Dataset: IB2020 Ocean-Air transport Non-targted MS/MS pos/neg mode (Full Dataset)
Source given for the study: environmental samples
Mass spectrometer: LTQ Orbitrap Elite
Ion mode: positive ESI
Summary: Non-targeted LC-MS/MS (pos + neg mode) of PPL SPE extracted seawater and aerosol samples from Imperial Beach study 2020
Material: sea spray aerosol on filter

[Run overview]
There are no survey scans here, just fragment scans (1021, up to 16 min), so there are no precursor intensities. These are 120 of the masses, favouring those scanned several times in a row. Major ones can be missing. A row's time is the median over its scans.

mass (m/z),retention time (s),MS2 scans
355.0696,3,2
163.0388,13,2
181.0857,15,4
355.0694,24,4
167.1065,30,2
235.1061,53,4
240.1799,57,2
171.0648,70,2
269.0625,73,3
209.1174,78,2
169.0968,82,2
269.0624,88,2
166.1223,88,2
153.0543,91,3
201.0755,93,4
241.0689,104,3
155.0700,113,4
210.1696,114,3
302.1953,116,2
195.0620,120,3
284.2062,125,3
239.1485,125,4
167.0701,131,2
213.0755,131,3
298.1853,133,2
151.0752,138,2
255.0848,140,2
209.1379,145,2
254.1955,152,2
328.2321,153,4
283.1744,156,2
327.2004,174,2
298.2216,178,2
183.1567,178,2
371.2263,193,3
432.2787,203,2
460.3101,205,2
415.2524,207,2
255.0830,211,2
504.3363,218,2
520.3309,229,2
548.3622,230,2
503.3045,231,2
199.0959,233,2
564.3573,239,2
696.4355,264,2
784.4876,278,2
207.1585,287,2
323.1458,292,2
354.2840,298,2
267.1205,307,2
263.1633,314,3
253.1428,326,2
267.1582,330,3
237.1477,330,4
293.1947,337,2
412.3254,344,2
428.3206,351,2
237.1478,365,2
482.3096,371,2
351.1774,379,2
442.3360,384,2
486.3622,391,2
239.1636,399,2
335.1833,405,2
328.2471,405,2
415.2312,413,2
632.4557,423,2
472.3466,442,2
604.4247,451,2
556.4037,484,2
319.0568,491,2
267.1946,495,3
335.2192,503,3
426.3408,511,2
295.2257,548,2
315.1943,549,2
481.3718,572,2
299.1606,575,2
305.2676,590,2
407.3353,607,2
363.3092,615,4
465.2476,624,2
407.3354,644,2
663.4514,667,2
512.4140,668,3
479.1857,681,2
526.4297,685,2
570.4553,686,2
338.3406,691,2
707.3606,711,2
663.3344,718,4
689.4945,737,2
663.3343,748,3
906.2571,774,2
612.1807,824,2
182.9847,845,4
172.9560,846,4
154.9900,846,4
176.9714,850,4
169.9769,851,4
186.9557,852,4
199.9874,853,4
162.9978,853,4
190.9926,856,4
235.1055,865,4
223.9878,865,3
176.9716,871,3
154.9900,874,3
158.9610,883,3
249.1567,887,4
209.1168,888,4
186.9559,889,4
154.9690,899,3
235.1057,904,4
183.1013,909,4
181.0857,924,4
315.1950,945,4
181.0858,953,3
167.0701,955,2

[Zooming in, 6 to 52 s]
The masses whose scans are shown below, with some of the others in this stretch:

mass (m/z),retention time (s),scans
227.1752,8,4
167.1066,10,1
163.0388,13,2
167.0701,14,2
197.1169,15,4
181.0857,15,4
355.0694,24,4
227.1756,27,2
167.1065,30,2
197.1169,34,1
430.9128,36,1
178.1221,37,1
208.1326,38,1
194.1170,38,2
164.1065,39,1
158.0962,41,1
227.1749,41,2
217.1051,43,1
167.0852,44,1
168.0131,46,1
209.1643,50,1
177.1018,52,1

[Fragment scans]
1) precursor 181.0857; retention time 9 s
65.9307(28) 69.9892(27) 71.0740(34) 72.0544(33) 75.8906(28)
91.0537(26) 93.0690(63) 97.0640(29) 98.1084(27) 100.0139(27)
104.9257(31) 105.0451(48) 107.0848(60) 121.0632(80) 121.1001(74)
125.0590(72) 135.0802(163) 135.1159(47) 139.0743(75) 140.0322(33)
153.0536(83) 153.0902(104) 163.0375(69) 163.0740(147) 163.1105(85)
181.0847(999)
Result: C10H13O3+; most likely C10H12O3 as [M+H]+. No structure assigned. (p = 0.82).
Peak assignments:
181.0847: C10H13O3+ (precursor)
163.0740: C10H11O2+ (loss of H2O)
153.0902: C9H13O2+ (loss of CO)
153.0536: C8H9O3+ (loss of C2H4)
139.0743: C8H11O2+ (loss of C2H2O)
135.0802: C9H11O+ (loss of CH2O2)
125.0590: C7H9O2+ (loss of C3H4O)
107.0848: C8H11+ (loss of C2H2O3)
97.0640: C6H9O+ (loss of C4H4O2)
93.0690: C7H9+ (loss of C3H4O3)
91.0537: C7H7+ (loss of C3H6O3)

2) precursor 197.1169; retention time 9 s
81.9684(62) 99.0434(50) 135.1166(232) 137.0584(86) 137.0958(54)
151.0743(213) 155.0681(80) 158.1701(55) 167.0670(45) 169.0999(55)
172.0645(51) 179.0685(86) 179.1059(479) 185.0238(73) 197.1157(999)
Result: Likely Loliolide, CC1(C)CC(O)CC2(C)OC(=O)C=C12 or a close isomer (C11H16O3, [M+H]+). (p = 0.77).
Candidates for C11H16O3 [M+H]+, with the chance of each:
Loliolide, CC1(C)CC(O)CC2(C)OC(=O)C=C12 43%
not listed 57%
Peak assignments:
197.1157: C11H17O3+ (precursor)
179.1059: C11H15O2+ (loss of H2O)
151.0743: C9H11O2+ (loss of C2H6O)
137.0958: C9H13O+ (loss of C2H4O2)
137.0584: C8H9O2+ (loss of C3H8O)
135.1166: C10H15+ (loss of CH2O3)
99.0434: C5H7O2+ (loss of C6H10O)

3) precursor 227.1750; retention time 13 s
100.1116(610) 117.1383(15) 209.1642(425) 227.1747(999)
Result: Tentatively 1,8-diazacyclotetradecane-2,7-dione, O=C1CCCCC(=O)NCCCCCCN1 (C12H22N2O2, [M+H]+). (p = 0.65).
Candidates for C12H22N2O2 [M+H]+, with the chance of each:
1,8-diazacyclotetradecane-2,7-dione, O=C1CCCCC(=O)NCCCCCCN1 65%
not listed 35%
Peak assignments:
227.1747: C12H23N2O2+ (precursor)
209.1642: C12H21N2O+ (loss of H2O)
100.1116: C6H14N+ (loss of C6H9NO2)

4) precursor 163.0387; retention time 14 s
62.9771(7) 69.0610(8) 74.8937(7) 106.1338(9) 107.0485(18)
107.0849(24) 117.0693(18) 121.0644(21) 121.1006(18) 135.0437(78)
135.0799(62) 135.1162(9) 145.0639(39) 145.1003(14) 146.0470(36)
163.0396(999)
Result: Tentative composition C9H7O3+. May be an in-source fragment.

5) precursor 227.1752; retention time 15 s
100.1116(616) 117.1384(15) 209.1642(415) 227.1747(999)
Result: Tentatively 1,8-diazacyclotetradecane-2,7-dione, O=C1CCCCC(=O)NCCCCCCN1 (C12H22N2O2, [M+H]+). (p = 0.65).
Candidates for C12H22N2O2 [M+H]+, with the chance of each:
1,8-diazacyclotetradecane-2,7-dione, O=C1CCCCC(=O)NCCCCCCN1 65%
not listed 35%
Peak assignments:
227.1747: C12H23N2O2+ (precursor)
209.1642: C12H21N2O+ (loss of H2O)
100.1116: C6H14N+ (loss of C6H9NO2)

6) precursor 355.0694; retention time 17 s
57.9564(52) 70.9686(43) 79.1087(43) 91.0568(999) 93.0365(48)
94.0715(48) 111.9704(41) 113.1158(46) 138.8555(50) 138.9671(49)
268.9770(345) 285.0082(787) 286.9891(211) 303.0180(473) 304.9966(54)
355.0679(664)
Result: Reads as siloxane background ion. This scan alone may not settle the call. (p = 0.92)

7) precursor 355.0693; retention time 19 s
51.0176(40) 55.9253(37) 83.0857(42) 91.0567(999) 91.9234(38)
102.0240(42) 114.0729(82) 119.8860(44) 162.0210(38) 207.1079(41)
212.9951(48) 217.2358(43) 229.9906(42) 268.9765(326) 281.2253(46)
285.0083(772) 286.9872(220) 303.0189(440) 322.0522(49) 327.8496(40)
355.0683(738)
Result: Reads as siloxane background ion. This scan alone may not settle the call. (p = 0.93)

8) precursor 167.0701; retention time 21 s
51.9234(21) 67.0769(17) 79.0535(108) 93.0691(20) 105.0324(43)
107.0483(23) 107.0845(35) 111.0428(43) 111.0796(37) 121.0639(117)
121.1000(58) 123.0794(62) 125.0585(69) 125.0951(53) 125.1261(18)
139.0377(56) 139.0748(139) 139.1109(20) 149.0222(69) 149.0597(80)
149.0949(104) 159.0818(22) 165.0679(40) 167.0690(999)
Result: C9H11O3+; most likely C9H10O3 as [M+H]+. No structure assigned. (p = 0.78).
Peak assignments:
167.0690: C9H11O3+ (precursor)
149.0597: C9H9O2+ (loss of H2O)
139.0748: C8H11O2+ (loss of CO)
139.0377: C7H7O3+ (loss of C2H4)
125.0585: C7H9O2+ (loss of C2H2O)
123.0794: C8H11O+ (loss of CO2)
121.0639: C8H9O+ (loss of CH2O2)
111.0796: C7H11O+ (loss of C2O2)
111.0428: C6H7O2+ (loss of C3H4O)
107.0483: C7H7O+ (loss of C2H4O2)
105.0324: C7H5O+ (loss of C2H6O2)
93.0691: C7H9+ (loss of C2H2O3)
79.0535: C6H7+ (loss of C3H4O3)

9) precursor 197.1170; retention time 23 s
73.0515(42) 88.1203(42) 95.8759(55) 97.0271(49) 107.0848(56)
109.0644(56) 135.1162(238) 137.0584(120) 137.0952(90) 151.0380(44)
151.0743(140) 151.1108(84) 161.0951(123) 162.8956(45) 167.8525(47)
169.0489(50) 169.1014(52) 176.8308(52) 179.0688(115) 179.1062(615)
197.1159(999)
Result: Likely Loliolide, CC1(C)CC(O)CC2(C)OC(=O)C=C12 or a close isomer (C11H16O3, [M+H]+). (p = 0.81).
Candidates for C11H16O3 [M+H]+, with the chance of each:
Loliolide, CC1(C)CC(O)CC2(C)OC(=O)C=C12 42%
not listed 58%
Peak assignments:
197.1159: C11H17O3+ (precursor)
179.1062: C11H15O2+ (loss of H2O)
161.0951: C11H13O+ (loss of 2 H2O)
151.1108: C10H15O+ (loss of CH2O2)
151.0743: C9H11O2+ (loss of C2H6O)
137.0952: C9H13O+ (loss of C2H4O2)
137.0584: C8H9O2+ (loss of C3H8O)
135.1162: C10H15+ (loss of CH2O3)
109.0644: C7H9O+ (loss of C4H8O2)
107.0848: C8H11+ (loss of C3H6O3)
97.0271: C5H5O2+ (loss of C6H12O)

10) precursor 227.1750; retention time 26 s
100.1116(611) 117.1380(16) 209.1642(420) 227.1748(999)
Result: Tentatively 1,8-diazacyclotetradecane-2,7-dione, O=C1CCCCC(=O)NCCCCCCN1 (C12H22N2O2, [M+H]+). (p = 0.65).
Candidates for C12H22N2O2 [M+H]+, with the chance of each:
1,8-diazacyclotetradecane-2,7-dione, O=C1CCCCC(=O)NCCCCCCN1 65%
not listed 35%
Peak assignments:
227.1748: C12H23N2O2+ (precursor)
209.1642: C12H21N2O+ (loss of H2O)
100.1116: C6H14N+ (loss of C6H9NO2)

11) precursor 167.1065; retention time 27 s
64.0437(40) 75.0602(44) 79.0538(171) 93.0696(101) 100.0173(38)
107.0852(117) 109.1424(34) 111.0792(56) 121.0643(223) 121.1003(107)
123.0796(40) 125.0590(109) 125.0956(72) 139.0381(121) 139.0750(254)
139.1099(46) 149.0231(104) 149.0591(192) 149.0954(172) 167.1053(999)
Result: C10H15O2+; most likely C10H14O2 as [M+H]+. No structure assigned. (p = 0.82).
Peak assignments:
167.1053: C10H15O2+ (precursor)
149.0954: C10H13O+ (loss of H2O)
139.0750: C8H11O2+ (loss of C2H4)
125.0956: C8H13O+ (loss of C2H2O)
125.0590: C7H9O2+ (loss of C3H6)
123.0796: C8H11O+ (loss of C2H4O)
121.1003: C9H13+ (loss of CH2O2)
121.0643: C8H9O+ (loss of C2H6O)
111.0792: C7H11O+ (loss of C3H4O)
107.0852: C8H11+ (loss of C2H4O2)
93.0696: C7H9+ (loss of C3H6O2)
79.0538: C6H7+ (loss of C4H8O2)

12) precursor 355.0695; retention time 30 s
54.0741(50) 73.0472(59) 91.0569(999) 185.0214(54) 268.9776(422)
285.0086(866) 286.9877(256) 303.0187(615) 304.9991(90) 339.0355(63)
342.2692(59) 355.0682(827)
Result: Reads as siloxane background ion. This scan alone may not settle the call. (p = 0.92)

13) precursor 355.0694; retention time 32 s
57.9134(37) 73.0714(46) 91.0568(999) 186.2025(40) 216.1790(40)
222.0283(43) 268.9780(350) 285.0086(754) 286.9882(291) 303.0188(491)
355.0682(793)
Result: Reads as siloxane background ion. This scan alone may not settle the call. (p = 0.93)

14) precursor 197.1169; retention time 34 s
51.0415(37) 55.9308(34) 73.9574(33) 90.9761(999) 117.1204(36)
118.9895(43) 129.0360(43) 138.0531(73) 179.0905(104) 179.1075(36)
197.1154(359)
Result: Tentative composition C11H17O3+. This scan alone may not settle the call.

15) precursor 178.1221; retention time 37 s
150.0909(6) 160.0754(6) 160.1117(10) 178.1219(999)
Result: C11H16NO+; most likely C11H15NO as [M+H]+. No structure assigned. (p = 0.92).
Candidates for C11H15NO [M+H]+, with the chance of each:
7-Ethyl-2,3,6,7-tetrahydrocyclopent[b]azepin-8(1H)-one, CCC1CC2=C(NCCC=C2)C1=O 11%
2,4-dimethyl-5,6,7,8-tetrahydroquinolin-7-ol, Cc1cc(C)c2c(n1)CC(O)CC2 7%
1-[4-(azetidin-1-yl)phenyl]ethanol, CC(O)c1ccc(N2CCC2)cc1 5%
not listed 77%
Peak assignments:
178.1219: C11H16NO+ (precursor)
160.1117: C11H14N+ (loss of H2O)
150.0909: C9H12NO+ (loss of C2H4)

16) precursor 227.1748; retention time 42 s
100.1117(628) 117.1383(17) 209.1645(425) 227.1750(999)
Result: Tentatively 1,8-diazacyclotetradecane-2,7-dione, O=C1CCCCC(=O)NCCCCCCN1 (C12H22N2O2, [M+H]+). (p = 0.65).
Candidates for C12H22N2O2 [M+H]+, with the chance of each:
1,8-diazacyclotetradecane-2,7-dione, O=C1CCCCC(=O)NCCCCCCN1 65%
not listed 35%
Peak assignments:
227.1750: C12H23N2O2+ (precursor)
209.1645: C12H21N2O+ (loss of H2O)
100.1117: C6H14N+ (loss of C6H9NO2)

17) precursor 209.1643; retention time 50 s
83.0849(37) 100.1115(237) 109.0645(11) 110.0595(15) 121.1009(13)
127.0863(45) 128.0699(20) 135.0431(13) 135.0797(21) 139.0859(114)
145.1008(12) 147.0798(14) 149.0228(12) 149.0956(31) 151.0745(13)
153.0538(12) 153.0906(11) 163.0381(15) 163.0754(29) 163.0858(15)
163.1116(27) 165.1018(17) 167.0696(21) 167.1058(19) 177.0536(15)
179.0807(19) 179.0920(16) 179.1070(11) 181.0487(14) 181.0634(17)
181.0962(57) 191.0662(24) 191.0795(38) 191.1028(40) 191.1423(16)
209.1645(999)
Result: Tentative composition C12H21N2O+. (p = 0.63).
Peak assignments:
209.1645: C12H21N2O+ (precursor)
165.1018: C9H13N2O+ (loss of C3H8)
163.1116: C11H15O+ (loss of CH6N2)
149.0956: C10H13O+ (loss of C2H8N2)
145.1008: C11H13+
139.0859: C7H11N2O+ (loss of C5H10)
135.0797: C9H11O+ (loss of C3H10N2)
127.0863: C6H11N2O+ (loss of C6H10)
121.1009: C9H13+ (loss of C3H8N2O)
110.0595: C6H8NO+ (loss of C6H13N)
109.0645: C7H9O+ (loss of C5H12N2)
100.1115: C6H14N+ (loss of C6H7NO)
83.0849: C6H11+ (loss of C6H10N2O)

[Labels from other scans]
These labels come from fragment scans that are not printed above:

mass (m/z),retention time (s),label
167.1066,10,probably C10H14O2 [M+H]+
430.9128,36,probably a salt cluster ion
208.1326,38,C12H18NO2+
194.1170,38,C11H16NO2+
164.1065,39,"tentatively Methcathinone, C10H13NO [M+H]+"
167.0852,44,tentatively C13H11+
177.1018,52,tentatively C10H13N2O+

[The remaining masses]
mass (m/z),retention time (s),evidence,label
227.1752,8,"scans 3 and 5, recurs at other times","tentatively 1,8-diazacyclotetradecane-2,7-dione, C12H22N2O2 [M+H]+, usually a lab contaminant (perhaps background, or a peak's tail)"
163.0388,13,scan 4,tentatively C9H7O3+
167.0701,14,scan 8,probably C9H10O3 [M+H]+
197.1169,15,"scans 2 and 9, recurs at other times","likely Loliolide or an isomer, C11H16O3 [M+H]+ (perhaps background, or a peak's tail)"
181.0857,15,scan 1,probably C10H12O3 [M+H]+
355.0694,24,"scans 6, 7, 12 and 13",probably a siloxane background ion
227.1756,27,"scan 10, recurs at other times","tentatively 1,8-diazacyclotetradecane-2,7-dione, C12H22N2O2 [M+H]+, usually a lab contaminant (perhaps background, or a peak's tail)"
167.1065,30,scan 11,probably C10H14O2 [M+H]+
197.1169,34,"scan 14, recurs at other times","tentatively C11H17O3+ (perhaps background, or a peak's tail)"
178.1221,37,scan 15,probably C11H15NO [M+H]+
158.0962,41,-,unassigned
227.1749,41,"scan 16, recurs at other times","tentatively 1,8-diazacyclotetradecane-2,7-dione, C12H22N2O2 [M+H]+, usually a lab contaminant (perhaps background, or a peak's tail)"
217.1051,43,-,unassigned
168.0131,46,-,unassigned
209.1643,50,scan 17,tentatively C12H21N2O+